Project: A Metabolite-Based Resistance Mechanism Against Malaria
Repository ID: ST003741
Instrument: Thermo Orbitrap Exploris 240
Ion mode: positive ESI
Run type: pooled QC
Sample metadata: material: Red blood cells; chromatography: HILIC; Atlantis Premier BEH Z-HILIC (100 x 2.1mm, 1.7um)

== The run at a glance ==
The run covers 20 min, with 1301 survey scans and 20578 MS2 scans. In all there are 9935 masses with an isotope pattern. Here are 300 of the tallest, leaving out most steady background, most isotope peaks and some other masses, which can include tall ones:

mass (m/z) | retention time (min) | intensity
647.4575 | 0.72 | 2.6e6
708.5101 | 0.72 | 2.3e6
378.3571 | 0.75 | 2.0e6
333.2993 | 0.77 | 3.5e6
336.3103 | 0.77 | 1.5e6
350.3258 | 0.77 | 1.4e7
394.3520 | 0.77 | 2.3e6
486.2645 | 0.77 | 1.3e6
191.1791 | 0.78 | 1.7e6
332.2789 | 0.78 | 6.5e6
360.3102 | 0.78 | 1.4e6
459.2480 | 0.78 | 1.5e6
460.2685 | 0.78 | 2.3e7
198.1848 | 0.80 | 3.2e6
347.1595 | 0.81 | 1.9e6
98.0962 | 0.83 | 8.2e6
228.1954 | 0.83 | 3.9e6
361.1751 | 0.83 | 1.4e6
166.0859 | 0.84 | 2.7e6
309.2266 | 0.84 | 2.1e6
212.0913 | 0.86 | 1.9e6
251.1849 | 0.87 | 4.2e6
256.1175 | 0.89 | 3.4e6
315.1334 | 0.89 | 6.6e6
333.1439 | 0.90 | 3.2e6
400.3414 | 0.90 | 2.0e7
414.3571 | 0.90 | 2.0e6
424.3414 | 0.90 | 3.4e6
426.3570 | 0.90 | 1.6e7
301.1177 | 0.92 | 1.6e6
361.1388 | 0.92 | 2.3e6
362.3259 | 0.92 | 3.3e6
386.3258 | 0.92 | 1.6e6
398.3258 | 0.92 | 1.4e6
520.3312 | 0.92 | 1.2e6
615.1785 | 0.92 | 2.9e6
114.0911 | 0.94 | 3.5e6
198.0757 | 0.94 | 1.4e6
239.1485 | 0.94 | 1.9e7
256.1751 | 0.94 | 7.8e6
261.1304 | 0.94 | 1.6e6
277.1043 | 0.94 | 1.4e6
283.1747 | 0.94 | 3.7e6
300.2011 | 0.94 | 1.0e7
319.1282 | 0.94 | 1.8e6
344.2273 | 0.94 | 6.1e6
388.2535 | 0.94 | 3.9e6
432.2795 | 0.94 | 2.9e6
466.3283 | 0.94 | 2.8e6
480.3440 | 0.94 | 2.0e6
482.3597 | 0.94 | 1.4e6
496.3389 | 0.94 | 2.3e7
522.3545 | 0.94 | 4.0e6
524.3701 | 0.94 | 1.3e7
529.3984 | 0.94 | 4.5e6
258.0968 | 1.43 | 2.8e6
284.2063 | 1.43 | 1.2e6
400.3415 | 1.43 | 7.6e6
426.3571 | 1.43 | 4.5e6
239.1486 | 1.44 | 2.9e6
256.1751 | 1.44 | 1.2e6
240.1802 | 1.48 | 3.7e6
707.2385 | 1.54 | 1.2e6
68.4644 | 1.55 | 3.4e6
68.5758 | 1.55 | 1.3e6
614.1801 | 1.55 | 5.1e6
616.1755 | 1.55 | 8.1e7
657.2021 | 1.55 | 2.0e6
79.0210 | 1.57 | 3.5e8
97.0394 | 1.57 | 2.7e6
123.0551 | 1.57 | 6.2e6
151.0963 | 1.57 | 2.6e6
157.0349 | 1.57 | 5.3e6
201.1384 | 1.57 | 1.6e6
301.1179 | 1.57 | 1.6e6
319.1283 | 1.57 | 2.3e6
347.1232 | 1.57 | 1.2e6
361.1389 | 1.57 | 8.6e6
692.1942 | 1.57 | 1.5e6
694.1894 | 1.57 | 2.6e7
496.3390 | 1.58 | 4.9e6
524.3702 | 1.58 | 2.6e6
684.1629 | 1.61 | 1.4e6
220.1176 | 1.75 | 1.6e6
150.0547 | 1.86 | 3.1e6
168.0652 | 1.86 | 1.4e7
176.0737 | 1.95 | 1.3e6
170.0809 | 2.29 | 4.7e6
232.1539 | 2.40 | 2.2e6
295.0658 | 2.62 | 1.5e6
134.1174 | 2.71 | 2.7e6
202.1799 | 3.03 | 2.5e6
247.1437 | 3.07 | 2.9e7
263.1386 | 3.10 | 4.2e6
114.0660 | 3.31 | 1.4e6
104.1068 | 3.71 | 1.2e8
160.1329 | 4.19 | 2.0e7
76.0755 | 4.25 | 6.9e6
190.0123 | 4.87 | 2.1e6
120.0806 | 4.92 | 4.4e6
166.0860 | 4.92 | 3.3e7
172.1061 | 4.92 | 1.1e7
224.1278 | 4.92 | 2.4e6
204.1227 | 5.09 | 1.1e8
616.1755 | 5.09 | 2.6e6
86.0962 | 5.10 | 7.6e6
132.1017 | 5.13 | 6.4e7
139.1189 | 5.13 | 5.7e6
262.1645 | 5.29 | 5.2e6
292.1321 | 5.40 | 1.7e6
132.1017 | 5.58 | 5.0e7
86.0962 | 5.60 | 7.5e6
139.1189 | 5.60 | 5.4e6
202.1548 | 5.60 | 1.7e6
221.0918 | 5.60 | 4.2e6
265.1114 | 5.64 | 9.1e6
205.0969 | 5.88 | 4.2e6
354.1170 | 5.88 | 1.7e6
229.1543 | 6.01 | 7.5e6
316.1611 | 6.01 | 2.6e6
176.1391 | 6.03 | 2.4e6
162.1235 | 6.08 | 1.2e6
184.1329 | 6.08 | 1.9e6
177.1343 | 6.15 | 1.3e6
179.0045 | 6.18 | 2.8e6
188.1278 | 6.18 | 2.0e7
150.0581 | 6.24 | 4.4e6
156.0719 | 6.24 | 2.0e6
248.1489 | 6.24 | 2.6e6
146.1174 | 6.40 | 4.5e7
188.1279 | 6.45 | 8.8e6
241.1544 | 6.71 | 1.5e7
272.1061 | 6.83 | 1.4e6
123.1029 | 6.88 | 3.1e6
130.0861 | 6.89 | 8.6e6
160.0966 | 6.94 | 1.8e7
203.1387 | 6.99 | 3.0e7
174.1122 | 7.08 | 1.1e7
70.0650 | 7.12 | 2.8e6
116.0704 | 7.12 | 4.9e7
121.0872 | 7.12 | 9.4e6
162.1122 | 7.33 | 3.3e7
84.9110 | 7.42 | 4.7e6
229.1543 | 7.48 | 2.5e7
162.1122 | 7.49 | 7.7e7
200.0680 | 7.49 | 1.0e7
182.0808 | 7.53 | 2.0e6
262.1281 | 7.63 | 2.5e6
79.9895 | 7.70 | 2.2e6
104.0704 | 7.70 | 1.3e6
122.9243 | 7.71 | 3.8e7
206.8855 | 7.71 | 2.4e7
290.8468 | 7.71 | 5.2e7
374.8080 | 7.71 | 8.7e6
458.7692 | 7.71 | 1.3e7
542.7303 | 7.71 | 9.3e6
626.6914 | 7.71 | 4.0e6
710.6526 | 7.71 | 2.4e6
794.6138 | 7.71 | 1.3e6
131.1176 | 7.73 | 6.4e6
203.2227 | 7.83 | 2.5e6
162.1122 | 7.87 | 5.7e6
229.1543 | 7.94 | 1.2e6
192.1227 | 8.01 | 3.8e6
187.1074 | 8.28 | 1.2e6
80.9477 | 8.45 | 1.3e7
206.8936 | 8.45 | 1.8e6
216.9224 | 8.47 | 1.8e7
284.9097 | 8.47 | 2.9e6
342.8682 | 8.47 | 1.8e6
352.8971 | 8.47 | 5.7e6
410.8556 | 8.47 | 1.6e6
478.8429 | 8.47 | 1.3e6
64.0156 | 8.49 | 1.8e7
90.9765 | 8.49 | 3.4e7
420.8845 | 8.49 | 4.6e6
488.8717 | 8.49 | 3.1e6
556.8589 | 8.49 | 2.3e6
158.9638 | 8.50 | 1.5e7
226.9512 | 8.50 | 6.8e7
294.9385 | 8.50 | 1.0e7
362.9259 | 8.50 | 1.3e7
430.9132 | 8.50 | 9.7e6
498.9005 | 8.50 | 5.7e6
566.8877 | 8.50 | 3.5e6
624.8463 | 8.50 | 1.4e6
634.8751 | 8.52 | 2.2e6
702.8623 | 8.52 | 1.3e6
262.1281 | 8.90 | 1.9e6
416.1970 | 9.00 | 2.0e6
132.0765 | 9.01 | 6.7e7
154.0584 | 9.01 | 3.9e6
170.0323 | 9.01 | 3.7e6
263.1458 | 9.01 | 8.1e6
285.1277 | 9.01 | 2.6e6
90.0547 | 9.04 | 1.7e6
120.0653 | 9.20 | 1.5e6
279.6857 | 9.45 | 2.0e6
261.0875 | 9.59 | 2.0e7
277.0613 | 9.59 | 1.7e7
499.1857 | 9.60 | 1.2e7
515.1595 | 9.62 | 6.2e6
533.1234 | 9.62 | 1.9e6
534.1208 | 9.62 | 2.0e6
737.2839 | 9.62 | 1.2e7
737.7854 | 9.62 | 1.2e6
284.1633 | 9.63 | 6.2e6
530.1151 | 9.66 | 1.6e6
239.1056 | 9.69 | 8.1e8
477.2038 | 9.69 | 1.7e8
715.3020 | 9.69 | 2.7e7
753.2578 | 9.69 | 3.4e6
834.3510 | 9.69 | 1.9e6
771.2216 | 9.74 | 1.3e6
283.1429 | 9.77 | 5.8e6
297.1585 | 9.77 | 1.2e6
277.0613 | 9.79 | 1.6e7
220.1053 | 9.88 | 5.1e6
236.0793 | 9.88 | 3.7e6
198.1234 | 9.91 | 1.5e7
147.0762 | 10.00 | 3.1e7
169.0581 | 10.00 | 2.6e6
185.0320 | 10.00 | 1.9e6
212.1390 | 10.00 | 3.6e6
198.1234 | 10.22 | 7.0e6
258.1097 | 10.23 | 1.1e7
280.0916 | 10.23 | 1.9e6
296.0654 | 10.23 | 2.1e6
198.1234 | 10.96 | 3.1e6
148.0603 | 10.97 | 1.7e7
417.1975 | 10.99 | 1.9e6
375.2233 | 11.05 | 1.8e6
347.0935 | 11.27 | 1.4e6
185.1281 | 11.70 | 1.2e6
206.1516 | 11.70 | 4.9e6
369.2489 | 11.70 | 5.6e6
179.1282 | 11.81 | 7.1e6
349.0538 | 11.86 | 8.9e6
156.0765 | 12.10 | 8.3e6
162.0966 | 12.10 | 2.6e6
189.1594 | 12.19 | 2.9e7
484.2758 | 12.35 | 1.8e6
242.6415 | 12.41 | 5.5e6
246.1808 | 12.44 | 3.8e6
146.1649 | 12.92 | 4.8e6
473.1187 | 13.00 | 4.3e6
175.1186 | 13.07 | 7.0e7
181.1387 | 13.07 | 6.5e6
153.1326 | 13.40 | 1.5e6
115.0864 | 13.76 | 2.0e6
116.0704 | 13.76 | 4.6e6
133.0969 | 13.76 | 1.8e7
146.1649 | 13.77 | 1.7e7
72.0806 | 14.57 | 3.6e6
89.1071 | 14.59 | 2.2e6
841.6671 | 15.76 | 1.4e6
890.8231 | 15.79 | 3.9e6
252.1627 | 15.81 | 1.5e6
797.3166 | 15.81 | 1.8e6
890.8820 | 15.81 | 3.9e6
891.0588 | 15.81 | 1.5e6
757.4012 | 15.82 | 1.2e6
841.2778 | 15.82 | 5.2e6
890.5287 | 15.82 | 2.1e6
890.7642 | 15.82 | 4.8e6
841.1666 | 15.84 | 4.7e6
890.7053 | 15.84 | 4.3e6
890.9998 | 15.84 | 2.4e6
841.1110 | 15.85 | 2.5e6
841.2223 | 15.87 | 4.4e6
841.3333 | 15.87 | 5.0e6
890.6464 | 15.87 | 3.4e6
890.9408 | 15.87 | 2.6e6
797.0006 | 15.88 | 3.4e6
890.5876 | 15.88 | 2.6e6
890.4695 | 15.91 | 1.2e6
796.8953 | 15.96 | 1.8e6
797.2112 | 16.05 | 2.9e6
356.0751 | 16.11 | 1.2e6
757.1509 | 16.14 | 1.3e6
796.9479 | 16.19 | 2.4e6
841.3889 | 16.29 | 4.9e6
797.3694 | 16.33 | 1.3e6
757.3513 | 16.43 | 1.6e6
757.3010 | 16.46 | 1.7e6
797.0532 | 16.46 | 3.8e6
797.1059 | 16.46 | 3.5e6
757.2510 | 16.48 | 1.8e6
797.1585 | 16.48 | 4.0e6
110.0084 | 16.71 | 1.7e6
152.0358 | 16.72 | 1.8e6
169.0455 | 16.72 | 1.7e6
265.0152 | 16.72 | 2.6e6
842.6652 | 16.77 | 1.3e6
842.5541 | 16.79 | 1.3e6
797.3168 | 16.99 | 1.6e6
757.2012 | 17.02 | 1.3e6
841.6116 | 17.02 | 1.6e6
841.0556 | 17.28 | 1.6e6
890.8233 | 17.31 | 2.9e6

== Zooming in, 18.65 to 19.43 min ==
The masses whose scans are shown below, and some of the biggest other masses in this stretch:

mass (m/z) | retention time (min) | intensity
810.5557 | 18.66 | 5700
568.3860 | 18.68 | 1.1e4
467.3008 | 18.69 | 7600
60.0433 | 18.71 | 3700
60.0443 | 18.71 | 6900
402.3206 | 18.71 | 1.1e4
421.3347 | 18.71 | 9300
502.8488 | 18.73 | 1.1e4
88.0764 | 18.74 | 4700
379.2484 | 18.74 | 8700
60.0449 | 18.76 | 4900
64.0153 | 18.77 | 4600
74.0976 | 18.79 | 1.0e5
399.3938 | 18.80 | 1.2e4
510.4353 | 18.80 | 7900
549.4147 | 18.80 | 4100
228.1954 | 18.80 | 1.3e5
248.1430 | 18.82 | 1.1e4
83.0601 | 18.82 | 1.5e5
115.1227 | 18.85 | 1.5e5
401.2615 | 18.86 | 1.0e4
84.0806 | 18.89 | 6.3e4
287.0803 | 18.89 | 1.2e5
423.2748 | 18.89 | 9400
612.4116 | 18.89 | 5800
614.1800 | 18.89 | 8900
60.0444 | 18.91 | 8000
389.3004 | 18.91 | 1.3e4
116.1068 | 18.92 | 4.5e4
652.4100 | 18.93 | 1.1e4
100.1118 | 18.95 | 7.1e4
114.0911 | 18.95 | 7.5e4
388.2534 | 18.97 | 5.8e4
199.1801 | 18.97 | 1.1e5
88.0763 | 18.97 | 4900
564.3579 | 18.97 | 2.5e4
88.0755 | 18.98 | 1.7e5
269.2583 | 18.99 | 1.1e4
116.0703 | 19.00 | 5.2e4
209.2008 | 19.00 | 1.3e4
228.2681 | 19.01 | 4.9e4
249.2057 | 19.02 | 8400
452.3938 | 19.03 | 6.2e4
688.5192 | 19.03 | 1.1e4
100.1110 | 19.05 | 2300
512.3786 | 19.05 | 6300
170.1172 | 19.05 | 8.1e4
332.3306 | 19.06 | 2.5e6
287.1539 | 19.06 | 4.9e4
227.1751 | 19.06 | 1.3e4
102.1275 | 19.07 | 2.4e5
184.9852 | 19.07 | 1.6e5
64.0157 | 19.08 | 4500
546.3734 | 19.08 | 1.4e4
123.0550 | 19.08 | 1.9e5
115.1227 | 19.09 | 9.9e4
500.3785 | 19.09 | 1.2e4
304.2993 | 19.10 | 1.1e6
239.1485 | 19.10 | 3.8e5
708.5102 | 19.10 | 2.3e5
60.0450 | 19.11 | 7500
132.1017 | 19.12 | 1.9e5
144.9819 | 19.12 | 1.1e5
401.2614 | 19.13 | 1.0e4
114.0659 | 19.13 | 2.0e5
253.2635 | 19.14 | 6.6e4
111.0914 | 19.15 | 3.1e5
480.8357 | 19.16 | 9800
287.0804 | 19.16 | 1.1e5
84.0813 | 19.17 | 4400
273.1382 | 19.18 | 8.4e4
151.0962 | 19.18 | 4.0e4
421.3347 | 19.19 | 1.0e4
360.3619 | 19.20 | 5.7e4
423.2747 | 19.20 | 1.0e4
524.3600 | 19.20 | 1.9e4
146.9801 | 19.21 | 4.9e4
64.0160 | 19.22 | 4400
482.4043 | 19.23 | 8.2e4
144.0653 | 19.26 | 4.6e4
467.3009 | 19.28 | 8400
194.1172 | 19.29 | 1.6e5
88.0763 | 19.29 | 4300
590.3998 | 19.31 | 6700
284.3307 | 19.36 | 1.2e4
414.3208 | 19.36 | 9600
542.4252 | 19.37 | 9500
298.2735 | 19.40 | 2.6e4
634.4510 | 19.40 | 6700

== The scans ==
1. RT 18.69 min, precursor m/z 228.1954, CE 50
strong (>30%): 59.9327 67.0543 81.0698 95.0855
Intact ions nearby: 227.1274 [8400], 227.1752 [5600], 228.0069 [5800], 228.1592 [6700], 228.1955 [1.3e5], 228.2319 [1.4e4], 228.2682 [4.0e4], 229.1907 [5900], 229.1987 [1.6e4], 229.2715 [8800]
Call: Ion formula C13H26NO2+; adduct and structure open.
Peak formulas, by exact mass: 67.0543 C5H7+ | 81.0698 C6H9+ | 95.0855 C7H11+

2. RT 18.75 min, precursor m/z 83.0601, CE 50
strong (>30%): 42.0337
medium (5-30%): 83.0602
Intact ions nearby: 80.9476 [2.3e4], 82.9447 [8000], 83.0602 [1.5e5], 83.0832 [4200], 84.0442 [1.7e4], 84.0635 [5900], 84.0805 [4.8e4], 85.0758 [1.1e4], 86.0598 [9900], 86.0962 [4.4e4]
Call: Ion formula C4H7N2+; adduct and structure open.
Peak formulas, by exact mass: 42.0337 C2H4N+ (C2H3N lost) | 83.0602 precursor

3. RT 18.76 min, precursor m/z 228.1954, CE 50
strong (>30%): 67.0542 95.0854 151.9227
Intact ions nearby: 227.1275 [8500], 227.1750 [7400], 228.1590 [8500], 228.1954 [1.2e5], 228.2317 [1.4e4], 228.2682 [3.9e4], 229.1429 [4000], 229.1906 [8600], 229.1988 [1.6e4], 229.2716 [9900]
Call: Ion formula C13H26NO2+; adduct and structure open.
Peak formulas, by exact mass: 67.0542 C5H7+ | 95.0854 C7H11+

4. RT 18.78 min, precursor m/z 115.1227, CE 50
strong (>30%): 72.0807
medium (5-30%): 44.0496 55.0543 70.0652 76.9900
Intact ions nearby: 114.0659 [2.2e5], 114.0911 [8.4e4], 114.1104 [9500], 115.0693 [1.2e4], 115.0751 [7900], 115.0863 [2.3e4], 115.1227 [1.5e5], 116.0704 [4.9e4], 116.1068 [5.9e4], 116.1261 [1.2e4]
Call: C6H15N2+; most likely C6H14N2 as [M+H]+. No structure assigned.
Ranked candidates for C6H14N2 [M+H]+: 2,4,5-trimethylimidazolidine, CC1NC(C)C(C)N1: 0.05 | 2-methyl-1,3-diazepane, CC1NCCCCN1: 0.04 | N'-ethenylbutane-1,4-diamine, C=CNCCCCN: 0.04 | 2-(aziridin-1-yl)-2-methylpropan-1-amine, CC(C)(CN)N1CC1: 0.03 | something else: 0.84
Peak formulas, by exact mass: 44.0496 C2H6N+ (C4H9N lost) | 55.0543 C4H7+ (C2H8N2 lost) | 70.0652 C4H8N+ (C2H7N lost) | 72.0807 C4H10N+ (C2H5N lost)

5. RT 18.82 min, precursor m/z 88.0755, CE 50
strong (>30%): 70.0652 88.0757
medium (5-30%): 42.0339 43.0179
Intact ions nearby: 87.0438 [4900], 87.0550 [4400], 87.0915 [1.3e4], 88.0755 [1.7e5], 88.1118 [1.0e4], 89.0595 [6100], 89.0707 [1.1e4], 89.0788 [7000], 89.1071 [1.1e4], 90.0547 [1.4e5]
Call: C4H10NO+; most likely C4H9NO as [M+H]+. No structure assigned.
Ranked candidates for C4H9NO [M+H]+: Dimethylacetamide, CC(=O)N(C)C: 0.15 | N-ethylacetamide, CCNC(C)=O: 0.06 | 2-(1-Aziridinyl)ethanol, OCCN1CC1: 0.04 | something else: 0.75
Peak formulas, by exact mass: 42.0339 C2H4N+ (C2H6O lost) | 43.0179 C2H3O+ (C2H7N lost) | 70.0652 C4H8N+ (H2O lost) | 88.0757 precursor

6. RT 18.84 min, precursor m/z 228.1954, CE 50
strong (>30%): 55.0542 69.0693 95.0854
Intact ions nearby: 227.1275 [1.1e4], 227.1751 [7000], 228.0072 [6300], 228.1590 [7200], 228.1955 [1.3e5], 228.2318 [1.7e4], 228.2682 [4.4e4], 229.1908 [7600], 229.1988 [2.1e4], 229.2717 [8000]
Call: Ion formula C13H26NO2+; adduct and structure open.
Peak formulas, by exact mass: 55.0542 C4H7+ | 69.0693 C5H9+ | 95.0854 C7H11+

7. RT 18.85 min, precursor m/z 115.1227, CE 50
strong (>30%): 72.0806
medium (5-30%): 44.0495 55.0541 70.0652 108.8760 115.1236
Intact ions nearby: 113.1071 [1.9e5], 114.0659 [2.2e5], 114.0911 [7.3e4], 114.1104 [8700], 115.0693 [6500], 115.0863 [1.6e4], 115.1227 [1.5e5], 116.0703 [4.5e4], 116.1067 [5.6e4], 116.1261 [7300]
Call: C6H15N2+; most likely C6H14N2 as [M+H]+. No structure assigned.
Ranked candidates for C6H14N2 [M+H]+: 2,4,5-trimethylimidazolidine, CC1NC(C)C(C)N1: 0.05 | 2-methyl-1,3-diazepane, CC1NCCCCN1: 0.04 | N'-ethenylbutane-1,4-diamine, C=CNCCCCN: 0.04 | 2-(aziridin-1-yl)-2-methylpropan-1-amine, CC(C)(CN)N1CC1: 0.03 | something else: 0.84
Peak formulas, by exact mass: 44.0495 C2H6N+ (C4H9N lost) | 55.0541 C4H7+ (C2H8N2 lost) | 70.0652 C4H8N+ (C2H7N lost) | 72.0806 C4H10N+ (C2H5N lost) | 115.1236 precursor

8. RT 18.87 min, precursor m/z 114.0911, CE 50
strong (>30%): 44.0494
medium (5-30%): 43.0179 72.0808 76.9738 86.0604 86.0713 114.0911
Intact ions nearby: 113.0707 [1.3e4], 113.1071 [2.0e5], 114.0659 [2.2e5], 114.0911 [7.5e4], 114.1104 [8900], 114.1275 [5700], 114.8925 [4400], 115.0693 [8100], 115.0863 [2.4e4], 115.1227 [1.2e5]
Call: Ion formula C6H12NO+; adduct and structure open.
Peak formulas, by exact mass: 43.0179 C2H3O+ (C4H9N lost) | 44.0494 C2H6N+ (C4H6O lost) | 72.0808 C4H10N+ (C2H2O lost) | 86.0604 C4H8NO+ (C2H4 lost) | 114.0911 precursor

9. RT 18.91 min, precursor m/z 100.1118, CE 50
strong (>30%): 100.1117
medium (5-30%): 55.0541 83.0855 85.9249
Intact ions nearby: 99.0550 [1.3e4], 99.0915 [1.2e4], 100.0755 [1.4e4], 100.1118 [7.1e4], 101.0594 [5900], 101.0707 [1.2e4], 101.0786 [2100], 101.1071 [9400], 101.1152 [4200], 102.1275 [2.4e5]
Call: Ion formula C6H14N+; adduct and structure open.
Peak formulas, by exact mass: 55.0541 C4H7+ (C2H7N lost) | 83.0855 C6H11+ (NH3 lost) | 100.1117 precursor

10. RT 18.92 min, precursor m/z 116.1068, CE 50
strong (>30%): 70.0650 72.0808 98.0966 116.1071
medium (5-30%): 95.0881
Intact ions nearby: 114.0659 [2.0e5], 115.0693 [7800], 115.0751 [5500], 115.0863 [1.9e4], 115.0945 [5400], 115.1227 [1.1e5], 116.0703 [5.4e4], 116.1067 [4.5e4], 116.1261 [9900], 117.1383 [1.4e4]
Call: Ion formula C6H14NO+; adduct and structure open.
Peak formulas, by exact mass: 70.0650 C4H8N+ (C2H6O lost) | 72.0808 C4H10N+ (C2H4O lost) | 98.0966 C6H12N+ (H2O lost) | 116.1071 precursor

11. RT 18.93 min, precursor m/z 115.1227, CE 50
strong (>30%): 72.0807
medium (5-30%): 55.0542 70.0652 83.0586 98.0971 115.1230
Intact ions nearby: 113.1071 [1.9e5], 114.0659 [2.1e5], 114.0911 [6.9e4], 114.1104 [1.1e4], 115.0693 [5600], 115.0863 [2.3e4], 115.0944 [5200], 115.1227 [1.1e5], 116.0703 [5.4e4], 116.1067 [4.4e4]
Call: C6H15N2+; most likely C6H14N2 as [M+H]+. No structure assigned.
Ranked candidates for C6H14N2 [M+H]+: 2,4,5-trimethylimidazolidine, CC1NC(C)C(C)N1: 0.05 | 2-methyl-1,3-diazepane, CC1NCCCCN1: 0.04 | N'-ethenylbutane-1,4-diamine, C=CNCCCCN: 0.04 | 2-(aziridin-1-yl)-2-methylpropan-1-amine, CC(C)(CN)N1CC1: 0.03 | something else: 0.84
Peak formulas, by exact mass: 55.0542 C4H7+ (C2H8N2 lost) | 70.0652 C4H8N+ (C2H7N lost) | 72.0807 C4H10N+ (C2H5N lost) | 98.0971 C6H12N+ (NH3 lost) | 115.1230 precursor

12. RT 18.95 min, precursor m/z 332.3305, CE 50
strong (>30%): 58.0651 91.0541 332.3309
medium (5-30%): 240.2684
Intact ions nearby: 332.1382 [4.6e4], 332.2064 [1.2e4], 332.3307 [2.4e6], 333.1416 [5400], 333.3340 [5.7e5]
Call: Benzyl-dimethyl-tetradecylammonium, CCCCCCCCCCCCCC[N+](C)(C)Cc1ccccc1 or a close isomer (C23H42N, [M]+). Class: Benzene and substituted derivatives.
Peak formulas, by exact mass: 58.0651 C3H8N+ | 91.0541 C7H7+ | 240.2684 C16H34N+ (C7H8 lost) | 332.3309 precursor

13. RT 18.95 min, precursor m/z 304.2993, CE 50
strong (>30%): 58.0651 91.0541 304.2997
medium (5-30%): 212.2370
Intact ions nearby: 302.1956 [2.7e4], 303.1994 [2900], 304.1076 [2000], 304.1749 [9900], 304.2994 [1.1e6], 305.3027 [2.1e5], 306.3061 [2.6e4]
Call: Benzododecinium, CCCCCCCCCCCC[N+](C)(C)Cc1ccccc1 or a close isomer (C21H38N, [M]+). Class: Benzene and substituted derivatives.
Peak formulas, by exact mass: 58.0651 C3H8N+ | 91.0541 C7H7+ | 212.2370 C14H30N+ (C7H8 lost) | 304.2997 precursor

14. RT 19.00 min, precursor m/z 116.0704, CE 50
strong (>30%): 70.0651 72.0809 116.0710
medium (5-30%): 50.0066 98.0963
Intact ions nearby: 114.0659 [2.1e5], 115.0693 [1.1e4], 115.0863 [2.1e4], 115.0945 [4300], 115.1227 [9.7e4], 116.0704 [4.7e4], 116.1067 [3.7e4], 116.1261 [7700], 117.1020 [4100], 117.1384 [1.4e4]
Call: C5H10NO2+; most likely C5H9NO2 as [M+H]+. No structure assigned. Class: Carboxylic acids and derivatives. The spectrum may be mixed.
Ranked candidates for C5H9NO2 [M+H]+: Proline, O=C(O)C1CCCN1: 0.34 | something else: 0.66
Peak formulas, by exact mass: 70.0651 C4H8N+ (CH2O2 lost) | 72.0809 C4H10N+ (CO2 lost) | 116.0710 precursor

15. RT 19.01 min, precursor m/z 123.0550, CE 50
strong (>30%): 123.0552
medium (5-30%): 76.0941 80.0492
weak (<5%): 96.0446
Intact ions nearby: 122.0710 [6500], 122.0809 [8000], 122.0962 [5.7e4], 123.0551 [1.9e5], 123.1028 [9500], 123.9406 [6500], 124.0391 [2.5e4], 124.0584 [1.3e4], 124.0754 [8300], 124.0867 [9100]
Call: C6H7N2O+; most likely C6H6N2O as [M+H]+. No structure assigned.
Ranked candidates for C6H6N2O [M+H]+: Nicotinamide, NC(=O)c1cccnc1: 0.49 | Isonicotinamide, NC(=O)c1ccncc1: 0.18 | CC1=NNC(=O)C12C=C2 (in silico): 0.03 | something else: 0.30
Peak formulas, by exact mass: 80.0492 C5H6N+ (HNCO lost) | 96.0446 C5H6NO+ (HCN lost) | 123.0552 precursor

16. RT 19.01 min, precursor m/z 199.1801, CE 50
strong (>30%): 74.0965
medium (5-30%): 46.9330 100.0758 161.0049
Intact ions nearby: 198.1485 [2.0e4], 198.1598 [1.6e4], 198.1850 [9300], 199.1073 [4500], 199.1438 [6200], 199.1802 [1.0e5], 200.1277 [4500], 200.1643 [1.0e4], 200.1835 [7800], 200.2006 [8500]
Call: C11H23N2O+; most likely C11H22N2O as [M+H]+. No structure assigned. Class: Organic carbonic acids and derivatives.
Ranked candidates for C11H22N2O [M+H]+: 3-cyclohexyl-1,1-diethylurea, CCN(CC)C(=O)NC1CCCCC1: 0.37 | something else: 0.63
Peak formulas, by exact mass: 74.0965 C4H12N+ | 100.0758 C5H10NO+ (C6H13N lost)

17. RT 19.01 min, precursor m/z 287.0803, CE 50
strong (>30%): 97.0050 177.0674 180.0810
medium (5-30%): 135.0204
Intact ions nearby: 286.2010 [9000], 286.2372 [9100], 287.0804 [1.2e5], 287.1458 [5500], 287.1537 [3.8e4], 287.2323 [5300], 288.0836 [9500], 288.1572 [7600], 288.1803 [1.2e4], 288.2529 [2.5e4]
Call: Best ion formula, uncertain: C9H21O6P2+.
Ranked candidates for C9H20O6P2 [M+H]+: CCC1(COP(C)(=O)OC)COP(C)(=O)OC1: 0.47 | something else: 0.53
Peak formulas, by exact mass: 97.0050 CH6O3P+ | 135.0204 C4H8O3P+ | 177.0674 C7H14O3P+

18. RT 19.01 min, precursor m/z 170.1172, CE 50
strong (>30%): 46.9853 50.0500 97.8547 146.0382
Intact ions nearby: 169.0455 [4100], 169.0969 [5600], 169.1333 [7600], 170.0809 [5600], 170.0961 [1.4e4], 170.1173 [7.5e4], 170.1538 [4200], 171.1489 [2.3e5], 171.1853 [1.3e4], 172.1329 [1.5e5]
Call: Best ion formula, uncertain: C9H16NO2+. Some main peaks are unassigned, so the spectrum may be mixed.

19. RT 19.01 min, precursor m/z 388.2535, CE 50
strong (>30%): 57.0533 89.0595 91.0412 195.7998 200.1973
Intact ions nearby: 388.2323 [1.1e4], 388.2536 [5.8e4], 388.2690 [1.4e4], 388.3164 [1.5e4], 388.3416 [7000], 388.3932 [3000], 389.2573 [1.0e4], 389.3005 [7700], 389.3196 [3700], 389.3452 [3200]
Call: Best ion formula, uncertain: C16H38NO9+.

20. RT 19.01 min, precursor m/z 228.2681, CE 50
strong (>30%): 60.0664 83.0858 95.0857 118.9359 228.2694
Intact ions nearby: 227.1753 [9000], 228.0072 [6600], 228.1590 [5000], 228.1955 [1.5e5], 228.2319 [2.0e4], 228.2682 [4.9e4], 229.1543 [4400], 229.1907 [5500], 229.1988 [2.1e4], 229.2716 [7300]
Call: Ion formula C15H34N+; adduct and structure open. The spectrum may be mixed.

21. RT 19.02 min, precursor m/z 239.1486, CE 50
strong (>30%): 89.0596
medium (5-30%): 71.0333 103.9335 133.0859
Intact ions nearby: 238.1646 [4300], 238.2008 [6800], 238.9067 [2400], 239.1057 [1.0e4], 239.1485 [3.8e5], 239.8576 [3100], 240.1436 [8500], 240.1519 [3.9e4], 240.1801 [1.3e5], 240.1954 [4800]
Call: [M+H]+ of C10H22O6; best candidate, uncertain: pentaethylene glycol, OCCOCCOCCOCCOCCO.
Ranked candidates for C10H22O6 [M+H]+: pentaethylene glycol, OCCOCCOCCOCCOCCO: 0.59 | something else: 0.41
Peak formulas, by exact mass: 89.0596 C4H9O2+ | 133.0859 C6H13O3+

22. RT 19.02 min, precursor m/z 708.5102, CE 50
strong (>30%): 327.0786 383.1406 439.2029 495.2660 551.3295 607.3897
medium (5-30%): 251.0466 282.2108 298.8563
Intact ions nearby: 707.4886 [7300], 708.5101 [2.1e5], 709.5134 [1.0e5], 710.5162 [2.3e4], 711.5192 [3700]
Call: Ranked ion formulas (unconfirmed): C44H71NO4P+ 0.29.

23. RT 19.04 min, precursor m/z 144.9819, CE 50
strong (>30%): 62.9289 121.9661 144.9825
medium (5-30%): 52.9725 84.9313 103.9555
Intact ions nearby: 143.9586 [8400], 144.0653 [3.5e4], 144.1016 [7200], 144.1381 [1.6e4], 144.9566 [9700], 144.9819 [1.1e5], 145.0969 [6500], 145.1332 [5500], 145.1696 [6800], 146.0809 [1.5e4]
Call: Likely inorganic or metal-containing ion.

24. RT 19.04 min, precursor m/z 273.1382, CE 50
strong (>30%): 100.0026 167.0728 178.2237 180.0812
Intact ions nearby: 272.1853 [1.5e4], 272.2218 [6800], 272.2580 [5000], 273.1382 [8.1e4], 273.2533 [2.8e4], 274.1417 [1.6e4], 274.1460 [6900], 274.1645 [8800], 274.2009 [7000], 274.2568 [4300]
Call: Best ion formula, uncertain: C19H17N2+.
Ranked candidates for C19H16N2 [M+H]+: N,N'-diphenylbenzenecarboximidamide, c1ccc(N=C(Nc2ccccc2)c2ccccc2)cc1: 0.15 | something else: 0.85
Peak formulas, by exact mass: 167.0728 C12H9N+• | 180.0812 C13H10N+ (C6H7N lost)

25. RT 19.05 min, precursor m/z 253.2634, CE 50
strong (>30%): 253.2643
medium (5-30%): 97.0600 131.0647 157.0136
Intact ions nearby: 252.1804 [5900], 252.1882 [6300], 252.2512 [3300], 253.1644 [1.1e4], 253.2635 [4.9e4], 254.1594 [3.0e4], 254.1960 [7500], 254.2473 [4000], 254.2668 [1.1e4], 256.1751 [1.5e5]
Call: Best ion formula, uncertain: C16H33N2+. A better scan would help confirm this.

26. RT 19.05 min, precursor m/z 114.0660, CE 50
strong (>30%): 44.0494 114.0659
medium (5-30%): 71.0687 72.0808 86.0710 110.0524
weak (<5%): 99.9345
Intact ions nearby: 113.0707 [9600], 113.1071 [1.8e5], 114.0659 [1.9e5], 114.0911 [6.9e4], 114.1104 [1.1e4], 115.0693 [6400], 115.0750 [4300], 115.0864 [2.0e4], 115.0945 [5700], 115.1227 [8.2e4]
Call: Likely Creatinine, CN1CC(=O)NC1=N (C4H7N3O, [M+H]+). Class: Carboxylic acids and derivatives.
Ranked candidates for C4H7N3O [M+H]+: Creatinine, CN1CC(=O)NC1=N: 0.85 | something else: 0.15
Peak formulas, by exact mass: 44.0494 C2H6N+ (C2H2N2O lost) | 86.0710 C3H8N3+ (CO lost) | 114.0659 precursor

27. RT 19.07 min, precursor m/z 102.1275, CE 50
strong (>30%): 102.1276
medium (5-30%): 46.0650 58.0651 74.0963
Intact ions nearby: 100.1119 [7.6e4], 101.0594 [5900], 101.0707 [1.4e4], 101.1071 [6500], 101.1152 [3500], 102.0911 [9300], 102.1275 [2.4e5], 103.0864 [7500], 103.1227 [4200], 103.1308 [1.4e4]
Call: Likely Triethylamine, CCN(CC)CC (C6H15N, [M+H]+). Class: Organonitrogen compounds.
Ranked candidates for C6H15N [M+H]+: Triethylamine, CCN(CC)CC: 0.71 | something else: 0.29
Peak formulas, by exact mass: 46.0650 C2H8N+ (C4H8 lost) | 58.0651 C3H8N+ (C3H8 lost) | 74.0963 C4H12N+ (C2H4 lost) | 102.1276 precursor

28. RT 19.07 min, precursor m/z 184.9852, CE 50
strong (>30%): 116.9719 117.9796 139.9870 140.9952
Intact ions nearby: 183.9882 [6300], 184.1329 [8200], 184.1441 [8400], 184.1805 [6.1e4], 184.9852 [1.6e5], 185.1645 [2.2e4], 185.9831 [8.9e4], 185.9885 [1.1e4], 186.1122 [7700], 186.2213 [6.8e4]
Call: Likely inorganic or metal-containing ion.

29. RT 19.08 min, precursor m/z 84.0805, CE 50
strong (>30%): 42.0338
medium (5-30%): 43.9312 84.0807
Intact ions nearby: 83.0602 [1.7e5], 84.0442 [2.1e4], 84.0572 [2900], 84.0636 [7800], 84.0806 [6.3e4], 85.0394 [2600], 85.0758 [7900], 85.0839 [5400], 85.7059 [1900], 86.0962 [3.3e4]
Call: Ion formula C5H10N+; adduct and structure open. A better scan would help confirm this.
Peak formulas, by exact mass: 42.0338 C2H4N+ (C3H6 lost) | 84.0807 precursor

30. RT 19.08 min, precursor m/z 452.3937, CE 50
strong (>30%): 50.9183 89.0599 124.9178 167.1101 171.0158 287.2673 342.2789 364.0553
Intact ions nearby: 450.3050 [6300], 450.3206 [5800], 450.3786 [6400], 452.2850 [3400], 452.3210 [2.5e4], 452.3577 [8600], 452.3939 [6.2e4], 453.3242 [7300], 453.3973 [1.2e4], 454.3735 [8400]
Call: Best ion formula, uncertain: C24H54NO6+. A better scan would help confirm this. Some main peaks are unassigned, so the spectrum may be mixed.

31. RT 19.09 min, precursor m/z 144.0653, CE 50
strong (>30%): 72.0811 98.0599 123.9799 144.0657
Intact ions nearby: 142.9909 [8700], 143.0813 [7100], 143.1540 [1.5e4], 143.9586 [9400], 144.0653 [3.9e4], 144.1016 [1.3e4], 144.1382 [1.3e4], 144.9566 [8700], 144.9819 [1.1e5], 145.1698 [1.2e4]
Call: C6H10NO3+; most likely C6H9NO3 as [M+H]+. No structure assigned. Class: Carboxylic acids and derivatives. The spectrum may be mixed.
Peak formulas, by exact mass: 72.0811 C4H10N+ (C2O3 lost) | 98.0599 C5H8NO+ (CH2O2 lost) | 144.0657 precursor

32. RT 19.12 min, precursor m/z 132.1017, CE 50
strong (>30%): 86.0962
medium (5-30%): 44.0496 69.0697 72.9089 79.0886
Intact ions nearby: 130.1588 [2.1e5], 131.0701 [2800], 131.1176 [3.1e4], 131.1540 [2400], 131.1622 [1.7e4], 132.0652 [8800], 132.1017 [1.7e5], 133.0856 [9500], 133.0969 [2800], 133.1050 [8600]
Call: C6H14NO2+; most likely C6H13NO2 as [M+H]+. No structure assigned. Class: Carboxylic acids and derivatives.
Peak formulas, by exact mass: 44.0496 C2H6N+ (C4H8O2 lost) | 69.0697 C5H9+ (CH5NO2 lost) | 86.0962 C5H12N+ (CH2O2 lost)

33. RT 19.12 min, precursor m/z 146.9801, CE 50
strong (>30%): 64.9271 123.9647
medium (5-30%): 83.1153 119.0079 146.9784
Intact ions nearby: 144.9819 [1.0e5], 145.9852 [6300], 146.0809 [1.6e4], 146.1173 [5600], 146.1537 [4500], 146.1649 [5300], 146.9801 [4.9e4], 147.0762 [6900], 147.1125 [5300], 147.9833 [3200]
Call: Likely inorganic or metal-containing ion.

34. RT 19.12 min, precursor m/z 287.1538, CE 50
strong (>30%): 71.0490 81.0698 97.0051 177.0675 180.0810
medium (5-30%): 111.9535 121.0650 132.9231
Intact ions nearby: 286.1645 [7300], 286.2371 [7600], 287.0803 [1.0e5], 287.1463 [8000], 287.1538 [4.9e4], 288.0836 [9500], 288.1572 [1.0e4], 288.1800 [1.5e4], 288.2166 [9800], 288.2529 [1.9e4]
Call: Low-mass fragments fit 121.0650 C8H9O+, 81.0698 C6H9+, 71.0490 C4H7O+. The spectrum may be mixed.

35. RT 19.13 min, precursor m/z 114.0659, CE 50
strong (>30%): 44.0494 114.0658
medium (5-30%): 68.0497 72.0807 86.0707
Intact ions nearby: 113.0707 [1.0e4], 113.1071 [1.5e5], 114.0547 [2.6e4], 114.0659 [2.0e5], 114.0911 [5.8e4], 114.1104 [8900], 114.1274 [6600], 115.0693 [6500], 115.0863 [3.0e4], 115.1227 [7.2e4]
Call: Likely Creatinine, CN1CC(=O)NC1=N (C4H7N3O, [M+H]+).
Ranked candidates for C4H7N3O [M+H]+: Creatinine, CN1CC(=O)NC1=N: 0.86 | something else: 0.14
Peak formulas, by exact mass: 44.0494 C2H6N+ (C2H2N2O lost) | 86.0707 C3H8N3+ (CO lost) | 114.0658 precursor

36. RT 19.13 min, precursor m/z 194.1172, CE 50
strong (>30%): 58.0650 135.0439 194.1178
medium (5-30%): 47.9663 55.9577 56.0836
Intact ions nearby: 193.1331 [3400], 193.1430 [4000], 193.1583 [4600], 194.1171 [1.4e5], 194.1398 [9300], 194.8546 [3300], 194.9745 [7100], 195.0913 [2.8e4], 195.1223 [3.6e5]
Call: Losses from the precursor: C3H9N to 135.0439. Low-mass fragments fit 58.0650 C3H8N+.

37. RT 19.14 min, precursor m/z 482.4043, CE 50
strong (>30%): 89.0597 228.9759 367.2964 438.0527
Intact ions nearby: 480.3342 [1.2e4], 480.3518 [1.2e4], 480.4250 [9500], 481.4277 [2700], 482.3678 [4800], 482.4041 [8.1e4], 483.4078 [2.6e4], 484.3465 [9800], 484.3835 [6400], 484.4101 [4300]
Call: Ion formula C25H56NO7+; adduct and structure open. A better scan would help confirm this.

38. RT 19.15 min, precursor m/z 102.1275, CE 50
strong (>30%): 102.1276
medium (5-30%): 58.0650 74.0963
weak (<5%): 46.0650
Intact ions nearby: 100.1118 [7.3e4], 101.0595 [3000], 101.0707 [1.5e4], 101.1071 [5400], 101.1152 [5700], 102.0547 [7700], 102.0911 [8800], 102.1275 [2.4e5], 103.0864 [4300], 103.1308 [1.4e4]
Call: Likely Triethylamine, CCN(CC)CC (C6H15N, [M+H]+). Class: Organonitrogen compounds.
Ranked candidates for C6H15N [M+H]+: Triethylamine, CCN(CC)CC: 0.71 | something else: 0.29
Peak formulas, by exact mass: 46.0650 C2H8N+ (C4H8 lost) | 58.0650 C3H8N+ (C3H8 lost) | 74.0963 C4H12N+ (C2H4 lost) | 102.1276 precursor

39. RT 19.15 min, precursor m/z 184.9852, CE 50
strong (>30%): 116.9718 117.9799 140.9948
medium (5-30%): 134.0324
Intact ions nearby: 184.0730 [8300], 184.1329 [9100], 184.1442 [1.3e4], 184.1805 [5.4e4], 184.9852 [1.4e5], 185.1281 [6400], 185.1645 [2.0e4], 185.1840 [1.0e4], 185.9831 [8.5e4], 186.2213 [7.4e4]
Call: Likely inorganic or metal-containing ion.

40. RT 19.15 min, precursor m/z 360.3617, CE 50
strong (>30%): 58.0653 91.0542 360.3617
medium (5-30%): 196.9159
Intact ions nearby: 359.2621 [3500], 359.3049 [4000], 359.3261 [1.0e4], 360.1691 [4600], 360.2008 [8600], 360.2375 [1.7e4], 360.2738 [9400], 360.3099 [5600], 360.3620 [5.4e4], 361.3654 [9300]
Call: Tentatively Cetalkonium, CCCCCCCCCCCCCCCC[N+](C)(C)Cc1ccccc1 or a related isomer (C25H46N, [M]+). Class: Benzene and substituted derivatives.
Peak formulas, by exact mass: 58.0653 C3H8N+ | 91.0542 C7H7+ | 360.3617 precursor

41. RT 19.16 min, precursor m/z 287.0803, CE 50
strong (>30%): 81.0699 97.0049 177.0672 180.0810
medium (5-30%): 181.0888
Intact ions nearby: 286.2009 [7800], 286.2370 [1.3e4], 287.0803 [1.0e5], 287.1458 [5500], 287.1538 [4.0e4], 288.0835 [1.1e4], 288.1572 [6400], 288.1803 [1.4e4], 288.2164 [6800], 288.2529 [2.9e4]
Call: C9H21O6P2+; most likely C9H20O6P2 as [M+H]+. No structure assigned.
Ranked candidates for C9H20O6P2 [M+H]+: CCC1(COP(C)(=O)OC)COP(C)(=O)OC1: 0.27 | something else: 0.73
Peak formulas, by exact mass: 81.0699 C6H9+ | 97.0049 CH6O3P+ | 177.0672 C7H14O3P+

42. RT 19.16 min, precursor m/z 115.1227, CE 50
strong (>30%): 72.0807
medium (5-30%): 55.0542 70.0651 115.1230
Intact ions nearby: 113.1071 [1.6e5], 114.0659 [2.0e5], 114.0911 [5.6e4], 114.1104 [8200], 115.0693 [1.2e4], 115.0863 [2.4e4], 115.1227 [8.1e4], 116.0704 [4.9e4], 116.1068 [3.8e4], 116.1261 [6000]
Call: C6H15N2+; most likely C6H14N2 as [M+H]+. No structure assigned.
Ranked candidates for C6H14N2 [M+H]+: 2,4,5-trimethylimidazolidine, CC1NC(C)C(C)N1: 0.05 | 2-methyl-1,3-diazepane, CC1NCCCCN1: 0.04 | N'-ethenylbutane-1,4-diamine, C=CNCCCCN: 0.04 | 2-(aziridin-1-yl)-2-methylpropan-1-amine, CC(C)(CN)N1CC1: 0.03 | something else: 0.84
Peak formulas, by exact mass: 55.0542 C4H7+ (C2H8N2 lost) | 70.0651 C4H8N+ (C2H7N lost) | 72.0807 C4H10N+ (C2H5N lost) | 115.1230 precursor

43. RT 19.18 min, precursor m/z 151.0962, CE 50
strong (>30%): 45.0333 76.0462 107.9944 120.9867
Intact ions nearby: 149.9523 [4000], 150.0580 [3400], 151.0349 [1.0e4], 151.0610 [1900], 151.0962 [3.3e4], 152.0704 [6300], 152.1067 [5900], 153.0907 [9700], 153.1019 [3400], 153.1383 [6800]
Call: C6H15O4+; most likely C6H14O4 as [M+H]+. No structure assigned. Some main peaks are unassigned, so the spectrum may be mixed.

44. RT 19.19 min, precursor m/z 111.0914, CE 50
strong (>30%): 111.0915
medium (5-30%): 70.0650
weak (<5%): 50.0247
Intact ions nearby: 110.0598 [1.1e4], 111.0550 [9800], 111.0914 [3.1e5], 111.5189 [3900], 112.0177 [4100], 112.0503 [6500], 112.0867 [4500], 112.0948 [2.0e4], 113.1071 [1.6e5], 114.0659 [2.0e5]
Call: Ion formula C6H11N2+; adduct and structure open. A better scan would help confirm this.
Peak formulas, by exact mass: 70.0650 C4H8N+ (C2H3N lost) | 111.0915 precursor

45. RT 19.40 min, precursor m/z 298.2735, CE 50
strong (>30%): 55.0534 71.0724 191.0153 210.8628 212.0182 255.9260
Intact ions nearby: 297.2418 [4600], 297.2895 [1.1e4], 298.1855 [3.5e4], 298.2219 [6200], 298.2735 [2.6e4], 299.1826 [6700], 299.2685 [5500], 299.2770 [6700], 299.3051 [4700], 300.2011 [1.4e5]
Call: Best ion formula, uncertain: C18H36NO2+. Some main peaks are unassigned, so the spectrum may be mixed. The spectrum may be mixed.

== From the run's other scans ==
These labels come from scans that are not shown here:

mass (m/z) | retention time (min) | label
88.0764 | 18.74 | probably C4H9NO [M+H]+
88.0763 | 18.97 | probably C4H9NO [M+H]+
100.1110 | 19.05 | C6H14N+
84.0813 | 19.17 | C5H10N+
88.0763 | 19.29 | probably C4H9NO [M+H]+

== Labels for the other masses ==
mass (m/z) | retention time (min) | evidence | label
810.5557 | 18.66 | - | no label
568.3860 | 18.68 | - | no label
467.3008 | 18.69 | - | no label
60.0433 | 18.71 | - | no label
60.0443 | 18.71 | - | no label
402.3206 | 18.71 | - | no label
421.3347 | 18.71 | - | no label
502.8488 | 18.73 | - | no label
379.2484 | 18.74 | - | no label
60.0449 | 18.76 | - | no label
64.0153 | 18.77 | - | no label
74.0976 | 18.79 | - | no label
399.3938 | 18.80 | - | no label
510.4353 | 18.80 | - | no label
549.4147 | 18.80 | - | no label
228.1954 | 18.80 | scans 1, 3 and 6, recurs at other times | C13H26NO2+ (perhaps background, or a peak's tail)
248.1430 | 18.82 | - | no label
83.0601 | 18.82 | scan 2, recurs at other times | C4H7N2+ (perhaps background, or a peak's tail)
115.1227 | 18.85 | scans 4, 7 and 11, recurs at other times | probably C6H14N2 [M+H]+ (perhaps background, or a peak's tail)
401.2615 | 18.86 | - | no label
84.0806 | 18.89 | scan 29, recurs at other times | probably C5H10N+ (perhaps background, or a peak's tail)
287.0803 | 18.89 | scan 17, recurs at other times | tentatively C9H21O6P2+ (perhaps background, or a peak's tail)
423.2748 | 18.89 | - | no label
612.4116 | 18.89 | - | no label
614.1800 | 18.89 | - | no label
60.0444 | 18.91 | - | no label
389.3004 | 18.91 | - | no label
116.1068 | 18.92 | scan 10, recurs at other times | C6H14NO+ (perhaps background, or a peak's tail)
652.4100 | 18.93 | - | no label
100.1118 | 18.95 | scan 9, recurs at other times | C6H14N+ (perhaps background, or a peak's tail)
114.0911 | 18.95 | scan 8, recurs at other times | C6H12NO+ (perhaps background, or a peak's tail)
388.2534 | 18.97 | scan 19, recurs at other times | tentatively C16H38NO9+ (perhaps background, or a peak's tail)
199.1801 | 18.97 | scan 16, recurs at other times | probably C11H22N2O [M+H]+ (perhaps background, or a peak's tail)
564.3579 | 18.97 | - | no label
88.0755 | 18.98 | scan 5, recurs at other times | probably C4H9NO [M+H]+ (perhaps background, or a peak's tail)
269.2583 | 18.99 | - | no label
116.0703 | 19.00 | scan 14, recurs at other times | probably C5H9NO2 [M+H]+ (the spectrum may be mixed) (perhaps background, or a peak's tail)
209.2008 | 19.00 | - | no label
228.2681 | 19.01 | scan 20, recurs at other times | probably C15H34N+ (the spectrum may be mixed) (perhaps background, or a peak's tail)
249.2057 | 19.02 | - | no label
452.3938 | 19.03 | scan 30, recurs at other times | tentatively C24H54NO6+ (the spectrum may be mixed) (perhaps background, or a peak's tail)
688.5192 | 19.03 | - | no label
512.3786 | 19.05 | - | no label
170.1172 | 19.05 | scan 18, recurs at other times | tentatively C9H16NO2+ (the spectrum may be mixed) (perhaps background, or a peak's tail)
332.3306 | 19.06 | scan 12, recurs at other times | Benzyl-dimethyl-tetradecylammonium or an isomer, C23H42N [M]+, usually a lab contaminant (perhaps background, or a peak's tail)
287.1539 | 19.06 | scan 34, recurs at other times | no label (perhaps background, or a peak's tail)
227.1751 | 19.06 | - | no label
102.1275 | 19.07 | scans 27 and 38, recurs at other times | likely Triethylamine, C6H15N [M+H]+, usually a lab contaminant (perhaps background, or a peak's tail)
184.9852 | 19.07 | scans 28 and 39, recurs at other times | probably an inorganic or metal-containing ion (perhaps background, or a peak's tail)
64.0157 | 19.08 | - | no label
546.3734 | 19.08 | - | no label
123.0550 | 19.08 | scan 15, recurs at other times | probably C6H6N2O [M+H]+ (perhaps background, or a peak's tail)
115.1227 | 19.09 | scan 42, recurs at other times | probably C6H14N2 [M+H]+ (perhaps background, or a peak's tail)
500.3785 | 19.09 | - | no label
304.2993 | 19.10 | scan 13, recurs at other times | Benzododecinium or an isomer, C21H38N [M]+, usually a lab contaminant (perhaps background, or a peak's tail)
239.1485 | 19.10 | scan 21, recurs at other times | tentatively pentaethylene glycol, C10H22O6 [M+H]+, usually a lab contaminant (perhaps background, or a peak's tail)
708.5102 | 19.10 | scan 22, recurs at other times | no label (perhaps background, or a peak's tail)
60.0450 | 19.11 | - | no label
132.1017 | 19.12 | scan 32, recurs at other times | probably C6H13NO2 [M+H]+ (perhaps background, or a peak's tail)
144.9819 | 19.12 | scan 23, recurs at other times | probably an inorganic or metal-containing ion (perhaps background, or a peak's tail)
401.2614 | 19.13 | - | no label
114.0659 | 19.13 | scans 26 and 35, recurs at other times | likely Creatinine, C4H7N3O [M+H]+ (perhaps background, or a peak's tail)
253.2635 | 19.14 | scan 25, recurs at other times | tentatively C16H33N2+ (perhaps background, or a peak's tail)
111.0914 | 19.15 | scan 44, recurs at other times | probably C6H11N2+ (perhaps background, or a peak's tail)
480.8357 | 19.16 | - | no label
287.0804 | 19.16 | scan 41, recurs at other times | probably C9H20O6P2 [M+H]+ (perhaps background, or a peak's tail)
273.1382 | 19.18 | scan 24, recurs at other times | tentatively C19H17N2+ (perhaps background, or a peak's tail)
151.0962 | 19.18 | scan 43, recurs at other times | probably C6H14O4 [M+H]+ (the spectrum may be mixed) (perhaps background, or a peak's tail)
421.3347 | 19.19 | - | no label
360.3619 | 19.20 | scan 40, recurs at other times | tentatively Cetalkonium or an isomer, C25H46N [M]+, usually a lab contaminant (perhaps background, or a peak's tail)
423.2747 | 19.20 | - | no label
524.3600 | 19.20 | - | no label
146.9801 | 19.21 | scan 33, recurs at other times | probably an inorganic or metal-containing ion (perhaps background, or a peak's tail)
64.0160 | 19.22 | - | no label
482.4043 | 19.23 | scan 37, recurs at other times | probably C25H56NO7+ (perhaps background, or a peak's tail)
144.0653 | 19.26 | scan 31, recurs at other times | probably C6H9NO3 [M+H]+ (the spectrum may be mixed) (perhaps background, or a peak's tail)
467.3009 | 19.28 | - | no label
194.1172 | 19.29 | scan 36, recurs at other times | no label (perhaps background, or a peak's tail)
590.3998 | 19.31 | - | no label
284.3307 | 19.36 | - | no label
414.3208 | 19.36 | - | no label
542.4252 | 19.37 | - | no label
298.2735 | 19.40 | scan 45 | tentatively C18H36NO2+ (the spectrum may be mixed)
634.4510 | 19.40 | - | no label